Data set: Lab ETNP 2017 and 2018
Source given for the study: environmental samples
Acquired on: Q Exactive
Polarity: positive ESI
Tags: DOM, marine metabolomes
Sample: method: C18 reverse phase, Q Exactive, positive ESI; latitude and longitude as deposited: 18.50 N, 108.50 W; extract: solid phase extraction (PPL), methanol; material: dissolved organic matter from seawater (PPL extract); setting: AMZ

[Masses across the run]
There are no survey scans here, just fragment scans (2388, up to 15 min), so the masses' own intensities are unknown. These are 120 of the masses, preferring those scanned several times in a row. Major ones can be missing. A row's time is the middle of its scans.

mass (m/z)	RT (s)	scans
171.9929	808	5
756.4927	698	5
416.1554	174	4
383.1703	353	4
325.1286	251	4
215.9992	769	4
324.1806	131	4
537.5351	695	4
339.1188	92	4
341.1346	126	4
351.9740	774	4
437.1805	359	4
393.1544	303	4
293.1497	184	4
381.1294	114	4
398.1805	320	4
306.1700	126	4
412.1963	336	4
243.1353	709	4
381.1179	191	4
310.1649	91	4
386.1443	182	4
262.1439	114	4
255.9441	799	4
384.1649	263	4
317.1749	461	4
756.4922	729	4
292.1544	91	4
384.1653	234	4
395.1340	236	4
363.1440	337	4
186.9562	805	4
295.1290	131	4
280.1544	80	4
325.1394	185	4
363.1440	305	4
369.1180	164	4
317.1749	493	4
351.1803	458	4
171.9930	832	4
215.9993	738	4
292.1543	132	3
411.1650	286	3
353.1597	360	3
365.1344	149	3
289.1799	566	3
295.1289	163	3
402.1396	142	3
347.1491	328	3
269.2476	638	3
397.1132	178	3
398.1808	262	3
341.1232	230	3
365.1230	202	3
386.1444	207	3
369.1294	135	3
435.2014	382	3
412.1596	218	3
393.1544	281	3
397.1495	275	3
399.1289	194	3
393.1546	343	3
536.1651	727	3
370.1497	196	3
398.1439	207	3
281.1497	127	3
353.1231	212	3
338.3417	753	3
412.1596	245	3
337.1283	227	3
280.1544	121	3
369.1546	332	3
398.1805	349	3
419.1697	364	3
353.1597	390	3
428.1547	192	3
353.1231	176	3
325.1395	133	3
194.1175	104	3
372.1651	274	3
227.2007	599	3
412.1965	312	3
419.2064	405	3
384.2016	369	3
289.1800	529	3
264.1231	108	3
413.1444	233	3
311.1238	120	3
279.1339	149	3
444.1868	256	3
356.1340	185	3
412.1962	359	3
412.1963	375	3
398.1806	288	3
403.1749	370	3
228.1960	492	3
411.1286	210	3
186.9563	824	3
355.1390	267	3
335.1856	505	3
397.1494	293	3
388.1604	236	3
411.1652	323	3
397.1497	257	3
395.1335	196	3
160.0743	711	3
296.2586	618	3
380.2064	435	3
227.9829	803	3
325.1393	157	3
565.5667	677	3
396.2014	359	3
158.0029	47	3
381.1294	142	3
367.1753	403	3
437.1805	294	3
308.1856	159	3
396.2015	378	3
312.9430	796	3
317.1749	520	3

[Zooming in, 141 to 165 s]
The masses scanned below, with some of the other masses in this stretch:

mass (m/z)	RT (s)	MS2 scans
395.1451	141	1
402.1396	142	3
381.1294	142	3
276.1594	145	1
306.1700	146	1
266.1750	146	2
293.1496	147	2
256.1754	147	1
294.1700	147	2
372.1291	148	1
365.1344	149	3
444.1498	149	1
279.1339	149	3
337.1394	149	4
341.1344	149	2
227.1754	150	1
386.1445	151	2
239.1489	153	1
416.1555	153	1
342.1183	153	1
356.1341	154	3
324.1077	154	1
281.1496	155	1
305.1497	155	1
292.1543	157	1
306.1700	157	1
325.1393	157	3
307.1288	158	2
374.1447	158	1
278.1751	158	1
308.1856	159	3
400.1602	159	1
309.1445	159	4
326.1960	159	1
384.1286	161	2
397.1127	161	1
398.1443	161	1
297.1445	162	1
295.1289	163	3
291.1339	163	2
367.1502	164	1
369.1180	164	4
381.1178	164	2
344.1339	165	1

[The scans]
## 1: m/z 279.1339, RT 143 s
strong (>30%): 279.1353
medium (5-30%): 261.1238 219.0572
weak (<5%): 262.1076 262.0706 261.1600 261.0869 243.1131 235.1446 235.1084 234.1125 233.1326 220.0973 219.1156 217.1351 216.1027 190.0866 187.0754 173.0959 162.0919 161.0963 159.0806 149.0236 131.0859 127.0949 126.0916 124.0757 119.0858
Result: Composition C14H19N2O4+; not identified further. A better scan would help confirm this.

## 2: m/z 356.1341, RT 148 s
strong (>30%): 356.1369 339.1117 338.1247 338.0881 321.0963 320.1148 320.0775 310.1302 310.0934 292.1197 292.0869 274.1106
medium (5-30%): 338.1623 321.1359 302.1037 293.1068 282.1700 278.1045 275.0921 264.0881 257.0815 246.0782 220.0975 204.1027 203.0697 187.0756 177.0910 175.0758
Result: Composition C16H22NO8+; not identified further.

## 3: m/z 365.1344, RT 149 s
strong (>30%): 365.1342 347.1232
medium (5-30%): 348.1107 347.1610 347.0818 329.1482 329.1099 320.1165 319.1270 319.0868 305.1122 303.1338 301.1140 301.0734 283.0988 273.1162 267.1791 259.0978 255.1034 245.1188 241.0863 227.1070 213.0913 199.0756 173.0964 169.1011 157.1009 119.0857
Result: Ion C17H21N2O7+, likely [M+H]+ of C17H20N2O7; structure open.

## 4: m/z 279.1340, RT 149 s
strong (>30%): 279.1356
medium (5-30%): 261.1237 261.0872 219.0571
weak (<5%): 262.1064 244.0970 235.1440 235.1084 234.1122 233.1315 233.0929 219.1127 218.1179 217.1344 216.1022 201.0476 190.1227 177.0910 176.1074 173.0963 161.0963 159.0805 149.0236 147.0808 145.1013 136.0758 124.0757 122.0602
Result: Composition C14H19N2O4+; not identified further. A better scan would help confirm this.

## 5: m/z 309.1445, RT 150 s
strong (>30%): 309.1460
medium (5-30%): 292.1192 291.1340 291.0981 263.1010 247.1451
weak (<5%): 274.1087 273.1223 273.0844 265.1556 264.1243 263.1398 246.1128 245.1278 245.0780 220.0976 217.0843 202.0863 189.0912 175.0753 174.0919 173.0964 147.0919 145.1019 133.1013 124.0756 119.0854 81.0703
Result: Composition C15H21N2O5+; not identified further. Confidence 0.99.
Peak assignments:
  m/z 81.0703 C6H9+
  m/z 119.0854 C9H11+
  m/z 124.0756 C7H10NO+
  m/z 133.1013 C10H13+
  m/z 145.1019 C11H13+
  m/z 147.0919 C9H11N2+
  m/z 173.0964 C12H13O+
  m/z 174.0919 C11H12NO+
  m/z 175.0753 C11H11O2+
  m/z 189.0912 C12H13O2+
  m/z 202.0863 C12H12NO2+
  m/z 220.0976 C12H14NO3+ loss of C3H7NO2
  m/z 245.1278 C14H17N2O2+ loss of CH2O2 + H2O
  m/z 246.1128 C14H16NO3+ loss of CH5NO2
  m/z 247.1451 C14H19N2O2+ loss of CH2O3
  m/z 263.1398 C14H19N2O3+ loss of CH2O2
  m/z 265.1556 C14H21N2O3+ loss of CO2
  m/z 291.1340 C15H19N2O4+ loss of H2O
  m/z 309.1460 C15H21N2O5+ precursor

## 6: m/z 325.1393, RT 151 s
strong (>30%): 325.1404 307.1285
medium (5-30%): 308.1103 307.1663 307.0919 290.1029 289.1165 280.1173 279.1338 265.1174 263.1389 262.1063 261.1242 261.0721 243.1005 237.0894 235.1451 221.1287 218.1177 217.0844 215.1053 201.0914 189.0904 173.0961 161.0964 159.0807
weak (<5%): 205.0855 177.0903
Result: Composition C15H21N2O6+; not identified further. Confidence 0.99.
Peak assignments:
  m/z 159.0807 C11H11O+
  m/z 161.0964 C11H13O+
  m/z 173.0961 C12H13O+
  m/z 177.0903 C11H13O2+
  m/z 189.0904 C12H13O2+
  m/z 201.0914 C13H13O2+
  m/z 205.0855 C12H13O3+
  m/z 218.1177 C13H16NO2+
  m/z 221.1287 C12H17N2O2+
  m/z 235.1451 C13H19N2O2+ loss of C2H2O4
  m/z 261.1242 C14H17N2O3+ loss of CH2O2 + H2O
  m/z 263.1389 C14H19N2O3+ loss of CH2O3
  m/z 279.1338 C14H19N2O4+ loss of CH2O2
  m/z 280.1173 C14H18NO5+ loss of CH3NO
  m/z 290.1029 C15H16NO5+ loss of H2O + NH3
  m/z 307.1285 C15H19N2O5+ loss of H2O
  m/z 325.1404 C15H21N2O6+ precursor

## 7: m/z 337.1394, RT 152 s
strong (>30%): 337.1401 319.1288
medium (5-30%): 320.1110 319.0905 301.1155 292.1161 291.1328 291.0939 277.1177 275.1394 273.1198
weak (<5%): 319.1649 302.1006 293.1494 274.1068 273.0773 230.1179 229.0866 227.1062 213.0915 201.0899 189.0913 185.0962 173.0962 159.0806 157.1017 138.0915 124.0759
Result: Ion formula probably C16H21N2O6+.

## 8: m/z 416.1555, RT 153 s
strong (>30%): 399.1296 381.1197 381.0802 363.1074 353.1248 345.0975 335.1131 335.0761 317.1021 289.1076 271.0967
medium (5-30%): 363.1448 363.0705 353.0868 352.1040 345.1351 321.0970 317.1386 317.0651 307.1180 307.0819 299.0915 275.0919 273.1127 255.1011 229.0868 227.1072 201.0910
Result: Composition C18H26NO10+; not identified further. Confidence 1.00.
Peak assignments:
  m/z 201.0910 C13H13O2+
  m/z 227.1072 C15H15O2+
  m/z 255.1011 C16H15O3+
  m/z 271.0967 C16H15O4+
  m/z 273.1127 C16H17O4+
  m/z 275.0919 C15H15O5+
  m/z 289.1076 C16H17O5+
  m/z 299.0915 C17H15O5+
  m/z 307.0819 C15H15O7+
  m/z 307.1180 C16H19O6+
  m/z 317.0651 C16H13O7+
  m/z 317.1021 C17H17O6+
  m/z 321.0970 C16H17O7+
  m/z 335.0761 C16H15O8+
  m/z 335.1131 C17H19O7+
  m/z 345.0975 C18H17O7+
  m/z 352.1040 C16H18NO8+
  m/z 353.0868 C16H17O9+
  m/z 363.1074 C18H19O8+ loss of 2 H2O + NH3
  m/z 399.1296 C18H23O10+ loss of NH3

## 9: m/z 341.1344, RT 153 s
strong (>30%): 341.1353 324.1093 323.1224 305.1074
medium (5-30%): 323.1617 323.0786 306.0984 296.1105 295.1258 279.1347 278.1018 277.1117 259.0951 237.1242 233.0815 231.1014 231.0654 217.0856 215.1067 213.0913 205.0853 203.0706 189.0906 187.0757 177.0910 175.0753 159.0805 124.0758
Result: Composition C15H21N2O7+; not identified further. Confidence 0.95.
Peak assignments:
  m/z 124.0758 C7H10NO+
  m/z 159.0805 C11H11O+
  m/z 175.0753 C11H11O2+
  m/z 177.0910 C11H13O2+
  m/z 187.0757 C12H11O2+
  m/z 189.0906 C12H13O2+
  m/z 203.0706 C12H11O3+
  m/z 205.0853 C12H13O3+
  m/z 213.0913 C14H13O2+
  m/z 215.1067 C14H15O2+
  m/z 217.0856 C13H13O3+
  m/z 231.0654 C13H11O4+
  m/z 231.1014 C14H15O3+
  m/z 233.0815 C13H13O4+
  m/z 237.1242 C12H17N2O3+
  m/z 278.1018 C14H16NO5+ loss of CH5NO2
  m/z 279.1347 C14H19N2O4+ loss of CH2O3
  m/z 306.0984 C15H16NO6+ loss of H2O + NH3
  m/z 341.1353 C15H21N2O7+ precursor

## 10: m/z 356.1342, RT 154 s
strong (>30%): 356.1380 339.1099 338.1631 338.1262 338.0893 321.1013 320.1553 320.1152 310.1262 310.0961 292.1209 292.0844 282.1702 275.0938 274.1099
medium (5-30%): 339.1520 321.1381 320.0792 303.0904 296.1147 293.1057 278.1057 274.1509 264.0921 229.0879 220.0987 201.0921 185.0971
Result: Composition C16H22NO8+; not identified further. A better scan would help confirm this.

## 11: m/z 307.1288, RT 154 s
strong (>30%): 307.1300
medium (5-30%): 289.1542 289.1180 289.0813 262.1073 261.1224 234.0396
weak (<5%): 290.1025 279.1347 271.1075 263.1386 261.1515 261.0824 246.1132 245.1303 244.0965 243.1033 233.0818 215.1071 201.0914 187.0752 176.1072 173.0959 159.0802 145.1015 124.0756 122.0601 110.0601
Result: Composition C15H19N2O5+; not identified further. Confidence 0.93.
Peak assignments:
  m/z 110.0601 C6H8NO+
  m/z 122.0601 C7H8NO+
  m/z 124.0756 C7H10NO+
  m/z 145.1015 C11H13+
  m/z 159.0802 C11H11O+
  m/z 173.0959 C12H13O+
  m/z 176.1072 C11H14NO+
  m/z 187.0752 C12H11O2+
  m/z 201.0914 C13H13O2+
  m/z 215.1071 C14H15O2+ loss of CH4N2O3
  m/z 233.0818 C13H13O4+ loss of C2H6N2O
  m/z 234.0396 C11H8NO5+ loss of C4H11N
  m/z 244.0965 C14H14NO3+ loss of CH5NO2
  m/z 246.1132 C14H16NO3+ loss of CH3NO2
  m/z 262.1073 C14H16NO4+ loss of CH3NO
  m/z 263.1386 C14H19N2O3+ loss of CO2
  m/z 271.1075 C15H15N2O3+ loss of 2 H2O
  m/z 279.1347 C14H19N2O4+ loss of CO
  m/z 289.1180 C15H17N2O4+ loss of H2O
  m/z 290.1025 C15H16NO5+ loss of NH3
  m/z 307.1300 C15H19N2O5+ precursor

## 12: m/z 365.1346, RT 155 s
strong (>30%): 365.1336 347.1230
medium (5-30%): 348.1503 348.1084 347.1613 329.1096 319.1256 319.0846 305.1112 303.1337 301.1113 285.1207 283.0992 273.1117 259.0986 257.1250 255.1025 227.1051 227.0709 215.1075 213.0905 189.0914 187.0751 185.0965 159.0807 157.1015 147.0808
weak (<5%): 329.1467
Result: Ion formula probably C17H21N2O7+. A better scan would help confirm this. Confidence 0.86.
Peak assignments:
  m/z 147.0808 C10H11O+
  m/z 157.1015 C12H13+
  m/z 159.0807 C11H11O+
  m/z 185.0965 C13H13O+
  m/z 187.0751 C12H11O2+
  m/z 189.0914 C12H13O2+
  m/z 213.0905 C14H13O2+
  m/z 215.1075 C14H15O2+
  m/z 227.0709 C14H11O3+
  m/z 255.1025 C16H15O3+
  m/z 273.1117 C16H17O4+ loss of CH4N2O3
  m/z 285.1207 C13H19NO6+•
  m/z 303.1337 C16H19N2O4+ loss of CH2O3
  m/z 347.1230 C17H19N2O6+ loss of H2O
  m/z 348.1084 C17H18NO7+ loss of NH3
  m/z 365.1336 C17H21N2O7+ precursor

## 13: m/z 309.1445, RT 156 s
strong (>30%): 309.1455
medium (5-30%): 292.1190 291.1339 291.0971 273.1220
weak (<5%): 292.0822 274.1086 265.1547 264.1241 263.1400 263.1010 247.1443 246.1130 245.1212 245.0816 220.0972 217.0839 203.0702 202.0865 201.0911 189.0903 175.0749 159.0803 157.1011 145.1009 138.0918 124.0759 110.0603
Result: Composition C15H21N2O5+; not identified further. Confidence 0.99.
Peak assignments:
  m/z 110.0603 C6H8NO+
  m/z 124.0759 C7H10NO+
  m/z 138.0918 C8H12NO+
  m/z 145.1009 C11H13+
  m/z 157.1011 C12H13+
  m/z 159.0803 C11H11O+
  m/z 175.0749 C11H11O2+
  m/z 189.0903 C12H13O2+
  m/z 201.0911 C13H13O2+
  m/z 202.0865 C12H12NO2+
  m/z 203.0702 C12H11O3+
  m/z 220.0972 C12H14NO3+ loss of C3H7NO2
  m/z 245.0816 C14H13O4+
  m/z 246.1130 C14H16NO3+ loss of CH5NO2
  m/z 247.1443 C14H19N2O2+ loss of CH2O3
  m/z 263.1400 C14H19N2O3+ loss of CH2O2
  m/z 264.1241 C14H18NO4+ loss of CH3NO
  m/z 265.1547 C14H21N2O3+ loss of CO2
  m/z 274.1086 C15H16NO4+ loss of H2O + NH3
  m/z 291.1339 C15H19N2O4+ loss of H2O
  m/z 292.1190 C15H18NO5+ loss of NH3
  m/z 309.1455 C15H21N2O5+ precursor

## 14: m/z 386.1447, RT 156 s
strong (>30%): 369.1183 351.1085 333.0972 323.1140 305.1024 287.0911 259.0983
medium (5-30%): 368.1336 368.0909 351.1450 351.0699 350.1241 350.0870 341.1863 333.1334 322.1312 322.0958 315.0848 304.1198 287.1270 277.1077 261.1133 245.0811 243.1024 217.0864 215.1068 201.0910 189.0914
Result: Composition C17H24NO9+; not identified further. Confidence 1.00.
Peak assignments:
  m/z 189.0914 C12H13O2+
  m/z 201.0910 C13H13O2+
  m/z 215.1068 C14H15O2+
  m/z 217.0864 C13H13O3+
  m/z 243.1024 C15H15O3+
  m/z 245.0811 C14H13O4+
  m/z 261.1133 C15H17O4+
  m/z 277.1077 C15H17O5+
  m/z 287.0911 C16H15O5+
  m/z 305.1024 C16H17O6+
  m/z 333.0972 C17H17O7+ loss of 2 H2O + NH3
  m/z 350.1241 C17H20NO7+ loss of 2 H2O
  m/z 351.1085 C17H19O8+ loss of H2O + NH3
  m/z 368.1336 C17H22NO8+ loss of H2O
  m/z 369.1183 C17H21O9+ loss of NH3

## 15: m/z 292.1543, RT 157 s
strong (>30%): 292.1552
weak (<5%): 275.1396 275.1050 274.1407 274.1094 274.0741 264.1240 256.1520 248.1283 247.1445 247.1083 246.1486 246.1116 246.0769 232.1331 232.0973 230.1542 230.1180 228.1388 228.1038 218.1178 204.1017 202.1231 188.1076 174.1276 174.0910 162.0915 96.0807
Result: Ion C16H22NO4+, likely [M+H]+ of C16H21NO4; structure open. Confidence 0.79.
Possible structures for C16H21NO4 [M+H]+ (probability):
  4-cyano-4-(3,4-dimethoxyphenyl)-5-methylhexanoic acid, COc1ccc(C(C#N)(CCC(=O)O)C(C)C)cc1OC: 13%
  something else: 87%
Peak assignments:
  m/z 96.0807 C6H10N+
  m/z 162.0915 C10H12NO+
  m/z 174.0910 C11H12NO+
  m/z 174.1276 C12H16N+
  m/z 188.1076 C12H14NO+
  m/z 202.1231 C13H16NO+ loss of C3H6O3
  m/z 204.1017 C12H14NO2+ loss of C4H8O2
  m/z 218.1178 C13H16NO2+ loss of C3H6O2
  m/z 228.1388 C15H18NO+ loss of CH2O2 + H2O
  m/z 230.1180 C14H16NO2+ loss of C2H6O2
  m/z 230.1542 C15H20NO+ loss of CH2O3
  m/z 232.0973 C13H14NO3+ loss of C3H8O
  m/z 232.1331 C14H18NO2+ loss of C2H4O2
  m/z 246.1486 C15H20NO2+ loss of CH2O2
  m/z 248.1283 C14H18NO3+ loss of C2H4O
  m/z 264.1240 C14H18NO4+ loss of C2H4
  m/z 292.1552 C16H22NO4+ precursor

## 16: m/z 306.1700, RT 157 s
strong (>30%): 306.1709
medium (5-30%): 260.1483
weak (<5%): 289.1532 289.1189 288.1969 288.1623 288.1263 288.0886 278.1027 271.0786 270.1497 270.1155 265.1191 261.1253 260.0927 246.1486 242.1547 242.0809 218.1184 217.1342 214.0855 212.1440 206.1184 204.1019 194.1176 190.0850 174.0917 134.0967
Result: Composition C17H24NO4+; not identified further. A better scan would help confirm this.

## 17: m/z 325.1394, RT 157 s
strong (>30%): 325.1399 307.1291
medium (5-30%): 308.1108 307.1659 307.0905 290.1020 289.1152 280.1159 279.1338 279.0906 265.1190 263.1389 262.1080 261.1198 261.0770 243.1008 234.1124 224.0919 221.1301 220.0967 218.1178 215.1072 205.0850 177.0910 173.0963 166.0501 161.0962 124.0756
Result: Composition C15H21N2O6+; not identified further. Confidence 0.99.
Peak assignments:
  m/z 124.0756 C7H10NO+
  m/z 161.0962 C11H13O+
  m/z 166.0501 C8H8NO3+
  m/z 173.0963 C12H13O+
  m/z 177.0910 C11H13O2+
  m/z 215.1072 C14H15O2+
  m/z 218.1178 C13H16NO2+
  m/z 220.0967 C12H14NO3+
  m/z 224.0919 C11H14NO4+
  m/z 234.1124 C13H16NO3+ loss of C2H5NO3
  m/z 262.1080 C14H16NO4+ loss of CH5NO2
  m/z 263.1389 C14H19N2O3+ loss of CH2O3
  m/z 265.1190 C13H17N2O4+ loss of C2H4O2
  m/z 279.1338 C14H19N2O4+ loss of CH2O2
  m/z 290.1020 C15H16NO5+ loss of H2O + NH3
  m/z 307.1291 C15H19N2O5+ loss of H2O
  m/z 325.1399 C15H21N2O6+ precursor

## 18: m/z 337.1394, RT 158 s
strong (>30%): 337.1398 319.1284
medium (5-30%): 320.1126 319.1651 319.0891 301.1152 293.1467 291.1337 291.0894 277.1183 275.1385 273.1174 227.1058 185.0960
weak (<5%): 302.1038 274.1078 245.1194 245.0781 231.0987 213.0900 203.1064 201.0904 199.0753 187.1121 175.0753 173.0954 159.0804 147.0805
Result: Ion formula probably C16H21N2O6+. Confidence 0.85.
Peak assignments:
  m/z 147.0805 C10H11O+
  m/z 159.0804 C11H11O+
  m/z 173.0954 C12H13O+
  m/z 175.0753 C11H11O2+
  m/z 185.0960 C13H13O+
  m/z 187.1121 C13H15O+
  m/z 199.0753 C13H11O2+
  m/z 201.0904 C13H13O2+
  m/z 203.1064 C13H15O2+
  m/z 227.1058 C15H15O2+
  m/z 274.1078 C15H16NO4+ loss of CH5NO2
  m/z 275.1385 C15H19N2O3+ loss of CH2O3
  m/z 277.1183 C14H17N2O4+ loss of C2H4O2
  m/z 291.1337 C15H19N2O4+ loss of CH2O2
  m/z 319.1284 C16H19N2O5+ loss of H2O
  m/z 320.1126 C16H18NO6+ loss of NH3
  m/z 337.1398 C16H21N2O6+ precursor

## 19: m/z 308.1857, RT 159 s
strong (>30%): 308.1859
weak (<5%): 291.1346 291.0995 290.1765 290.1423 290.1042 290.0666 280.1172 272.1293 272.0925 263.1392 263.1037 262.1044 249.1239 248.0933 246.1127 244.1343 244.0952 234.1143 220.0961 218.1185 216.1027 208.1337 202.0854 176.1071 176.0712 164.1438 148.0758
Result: Ion formula probably C17H26NO4+.

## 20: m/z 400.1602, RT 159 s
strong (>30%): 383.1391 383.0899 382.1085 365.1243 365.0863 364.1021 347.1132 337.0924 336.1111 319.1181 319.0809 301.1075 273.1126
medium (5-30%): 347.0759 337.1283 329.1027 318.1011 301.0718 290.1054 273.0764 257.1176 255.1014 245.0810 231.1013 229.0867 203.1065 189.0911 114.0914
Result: Ion C18H26NO9+, likely [M+NH4]+ of C18H22O9; structure open. Confidence 0.97.
Peak assignments:
  m/z 189.0911 C12H13O2+
  m/z 203.1065 C13H15O2+
  m/z 231.1013 C14H15O3+
  m/z 255.1014 C16H15O3+
  m/z 257.1176 C16H17O3+
  m/z 273.0764 C15H13O5+
  m/z 273.1126 C16H17O4+
  m/z 301.0718 C16H13O6+
  m/z 301.1075 C17H17O5+
  m/z 319.0809 C16H15O7+
  m/z 319.1181 C17H19O6+
  m/z 329.1027 C18H17O6+
  m/z 337.0924 C16H17O8+
  m/z 337.1283 C17H21O7+ loss of CH5NO2
  m/z 347.1132 C18H19O7+ loss of 2 H2O + NH3
  m/z 365.1243 C18H21O8+ loss of H2O + NH3

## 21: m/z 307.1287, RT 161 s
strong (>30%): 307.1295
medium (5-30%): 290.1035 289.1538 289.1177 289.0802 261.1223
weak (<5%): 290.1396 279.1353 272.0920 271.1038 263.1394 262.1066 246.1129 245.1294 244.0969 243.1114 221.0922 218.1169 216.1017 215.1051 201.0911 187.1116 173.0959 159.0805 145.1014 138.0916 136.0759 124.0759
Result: Ion formula probably C15H19N2O5+. Confidence 0.85.
Peak assignments:
  m/z 124.0759 C7H10NO+
  m/z 136.0759 C8H10NO+
  m/z 138.0916 C8H12NO+
  m/z 145.1014 C11H13+
  m/z 159.0805 C11H11O+
  m/z 173.0959 C12H13O+
  m/z 187.1116 C13H15O+
  m/z 201.0911 C13H13O2+
  m/z 216.1017 C13H14NO2+ loss of C2H5NO3
  m/z 218.1169 C13H16NO2+ loss of C2H3NO3
  m/z 221.0922 C11H13N2O3+ loss of C4H6O2
  m/z 244.0969 C14H14NO3+ loss of CH5NO2
  m/z 245.1294 C14H17N2O2+ loss of CH2O3
  m/z 246.1129 C14H16NO3+ loss of CH3NO2
  m/z 262.1066 C14H16NO4+ loss of CH3NO
  m/z 263.1394 C14H19N2O3+ loss of CO2
  m/z 272.0920 C15H14NO4+ loss of H2O + NH3
  m/z 289.1177 C15H17N2O4+ loss of H2O
  m/z 290.1035 C15H16NO5+ loss of NH3
  m/z 307.1295 C15H19N2O5+ precursor

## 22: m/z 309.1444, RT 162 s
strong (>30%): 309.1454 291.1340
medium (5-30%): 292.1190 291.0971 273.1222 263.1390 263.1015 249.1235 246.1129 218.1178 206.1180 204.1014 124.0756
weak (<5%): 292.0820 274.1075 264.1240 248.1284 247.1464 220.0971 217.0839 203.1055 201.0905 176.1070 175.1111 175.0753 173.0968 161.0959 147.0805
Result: Composition C15H21N2O5+; not identified further. Confidence 0.99.
Peak assignments:
  m/z 124.0756 C7H10NO+
  m/z 147.0805 C10H11O+
  m/z 161.0959 C11H13O+
  m/z 173.0968 C12H13O+
  m/z 175.0753 C11H11O2+
  m/z 175.1111 C12H15O+
  m/z 176.1070 C11H14NO+
  m/z 201.0905 C13H13O2+
  m/z 204.1014 C12H14NO2+
  m/z 206.1180 C12H16NO2+
  m/z 218.1178 C13H16NO2+ loss of C2H5NO3
  m/z 220.0971 C12H14NO3+ loss of C3H7NO2
  m/z 246.1129 C14H16NO3+ loss of CH5NO2
  m/z 248.1284 C14H18NO3+ loss of CH3NO2
  m/z 249.1235 C13H17N2O3+ loss of C2H4O2
  m/z 263.1390 C14H19N2O3+ loss of CH2O2
  m/z 264.1240 C14H18NO4+ loss of CH3NO
  m/z 274.1075 C15H16NO4+ loss of H2O + NH3
  m/z 291.1340 C15H19N2O4+ loss of H2O
  m/z 292.1190 C15H18NO5+ loss of NH3
  m/z 309.1454 C15H21N2O5+ precursor

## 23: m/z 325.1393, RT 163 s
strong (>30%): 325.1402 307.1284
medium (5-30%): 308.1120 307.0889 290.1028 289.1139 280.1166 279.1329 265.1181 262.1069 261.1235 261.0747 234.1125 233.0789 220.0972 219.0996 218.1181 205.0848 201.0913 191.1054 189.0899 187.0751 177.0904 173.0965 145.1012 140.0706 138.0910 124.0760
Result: Composition C15H21N2O6+; not identified further. Confidence 0.99.
Peak assignments:
  m/z 124.0760 C7H10NO+
  m/z 138.0910 C8H12NO+
  m/z 140.0706 C7H10NO2+
  m/z 145.1012 C11H13+
  m/z 173.0965 C12H13O+
  m/z 177.0904 C11H13O2+
  m/z 187.0751 C12H11O2+
  m/z 201.0913 C13H13O2+
  m/z 218.1181 C13H16NO2+
  m/z 220.0972 C12H14NO3+
  m/z 234.1125 C13H16NO3+ loss of C2H5NO3
  m/z 261.1235 C14H17N2O3+ loss of CH2O2 + H2O
  m/z 262.1069 C14H16NO4+ loss of CH5NO2
  m/z 265.1181 C13H17N2O4+ loss of C2H4O2
  m/z 290.1028 C15H16NO5+ loss of H2O + NH3
  m/z 307.1284 C15H19N2O5+ loss of H2O
  m/z 308.1120 C15H18NO6+ loss of NH3
  m/z 325.1402 C15H21N2O6+ precursor

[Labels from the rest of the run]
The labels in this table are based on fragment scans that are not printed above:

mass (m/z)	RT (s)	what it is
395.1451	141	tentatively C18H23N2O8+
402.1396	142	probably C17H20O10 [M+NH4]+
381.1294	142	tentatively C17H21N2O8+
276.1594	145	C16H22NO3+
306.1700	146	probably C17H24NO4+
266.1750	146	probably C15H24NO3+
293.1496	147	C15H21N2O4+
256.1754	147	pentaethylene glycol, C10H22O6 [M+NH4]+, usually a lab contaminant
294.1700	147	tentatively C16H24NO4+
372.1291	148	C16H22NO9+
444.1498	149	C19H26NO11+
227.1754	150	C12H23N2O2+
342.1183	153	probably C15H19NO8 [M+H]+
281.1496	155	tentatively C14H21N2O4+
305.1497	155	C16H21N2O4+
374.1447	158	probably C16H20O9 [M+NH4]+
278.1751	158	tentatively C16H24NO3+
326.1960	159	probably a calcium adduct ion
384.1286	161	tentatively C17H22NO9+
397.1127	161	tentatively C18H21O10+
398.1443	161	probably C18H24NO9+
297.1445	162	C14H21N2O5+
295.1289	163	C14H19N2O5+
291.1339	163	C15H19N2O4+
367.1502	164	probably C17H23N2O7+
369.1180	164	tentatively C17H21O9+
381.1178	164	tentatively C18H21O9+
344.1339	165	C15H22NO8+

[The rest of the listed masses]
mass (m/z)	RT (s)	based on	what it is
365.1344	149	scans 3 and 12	probably C17H20N2O7 [M+H]+
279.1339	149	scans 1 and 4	probably C14H19N2O4+
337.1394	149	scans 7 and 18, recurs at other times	tentatively C16H21N2O6+ (perhaps background, or a peak's tail)
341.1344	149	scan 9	C15H21N2O7+
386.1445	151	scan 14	C17H24NO9+
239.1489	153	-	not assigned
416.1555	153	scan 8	C18H26NO10+
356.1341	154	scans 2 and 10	probably C16H22NO8+
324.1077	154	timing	probably [M+H-H2O]+ of the molecule that gives 342.1183 (C15H19NO8)
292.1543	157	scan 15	probably C16H21NO4 [M+H]+
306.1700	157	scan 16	probably C17H24NO4+
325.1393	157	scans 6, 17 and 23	C15H21N2O6+
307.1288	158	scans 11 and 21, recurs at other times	C15H19N2O5+ (perhaps background, or a peak's tail)
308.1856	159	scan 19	tentatively C17H26NO4+
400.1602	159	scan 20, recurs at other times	probably C18H22O9 [M+NH4]+ (perhaps background, or a peak's tail)
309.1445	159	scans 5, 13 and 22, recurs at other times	C15H21N2O5+ (perhaps background, or a peak's tail)

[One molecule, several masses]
- At 153 s, 2 masses probably come from one molecule, C15H19NO8: 342.1183 [M+H]+ and 324.1077 [M+H-H2O]+.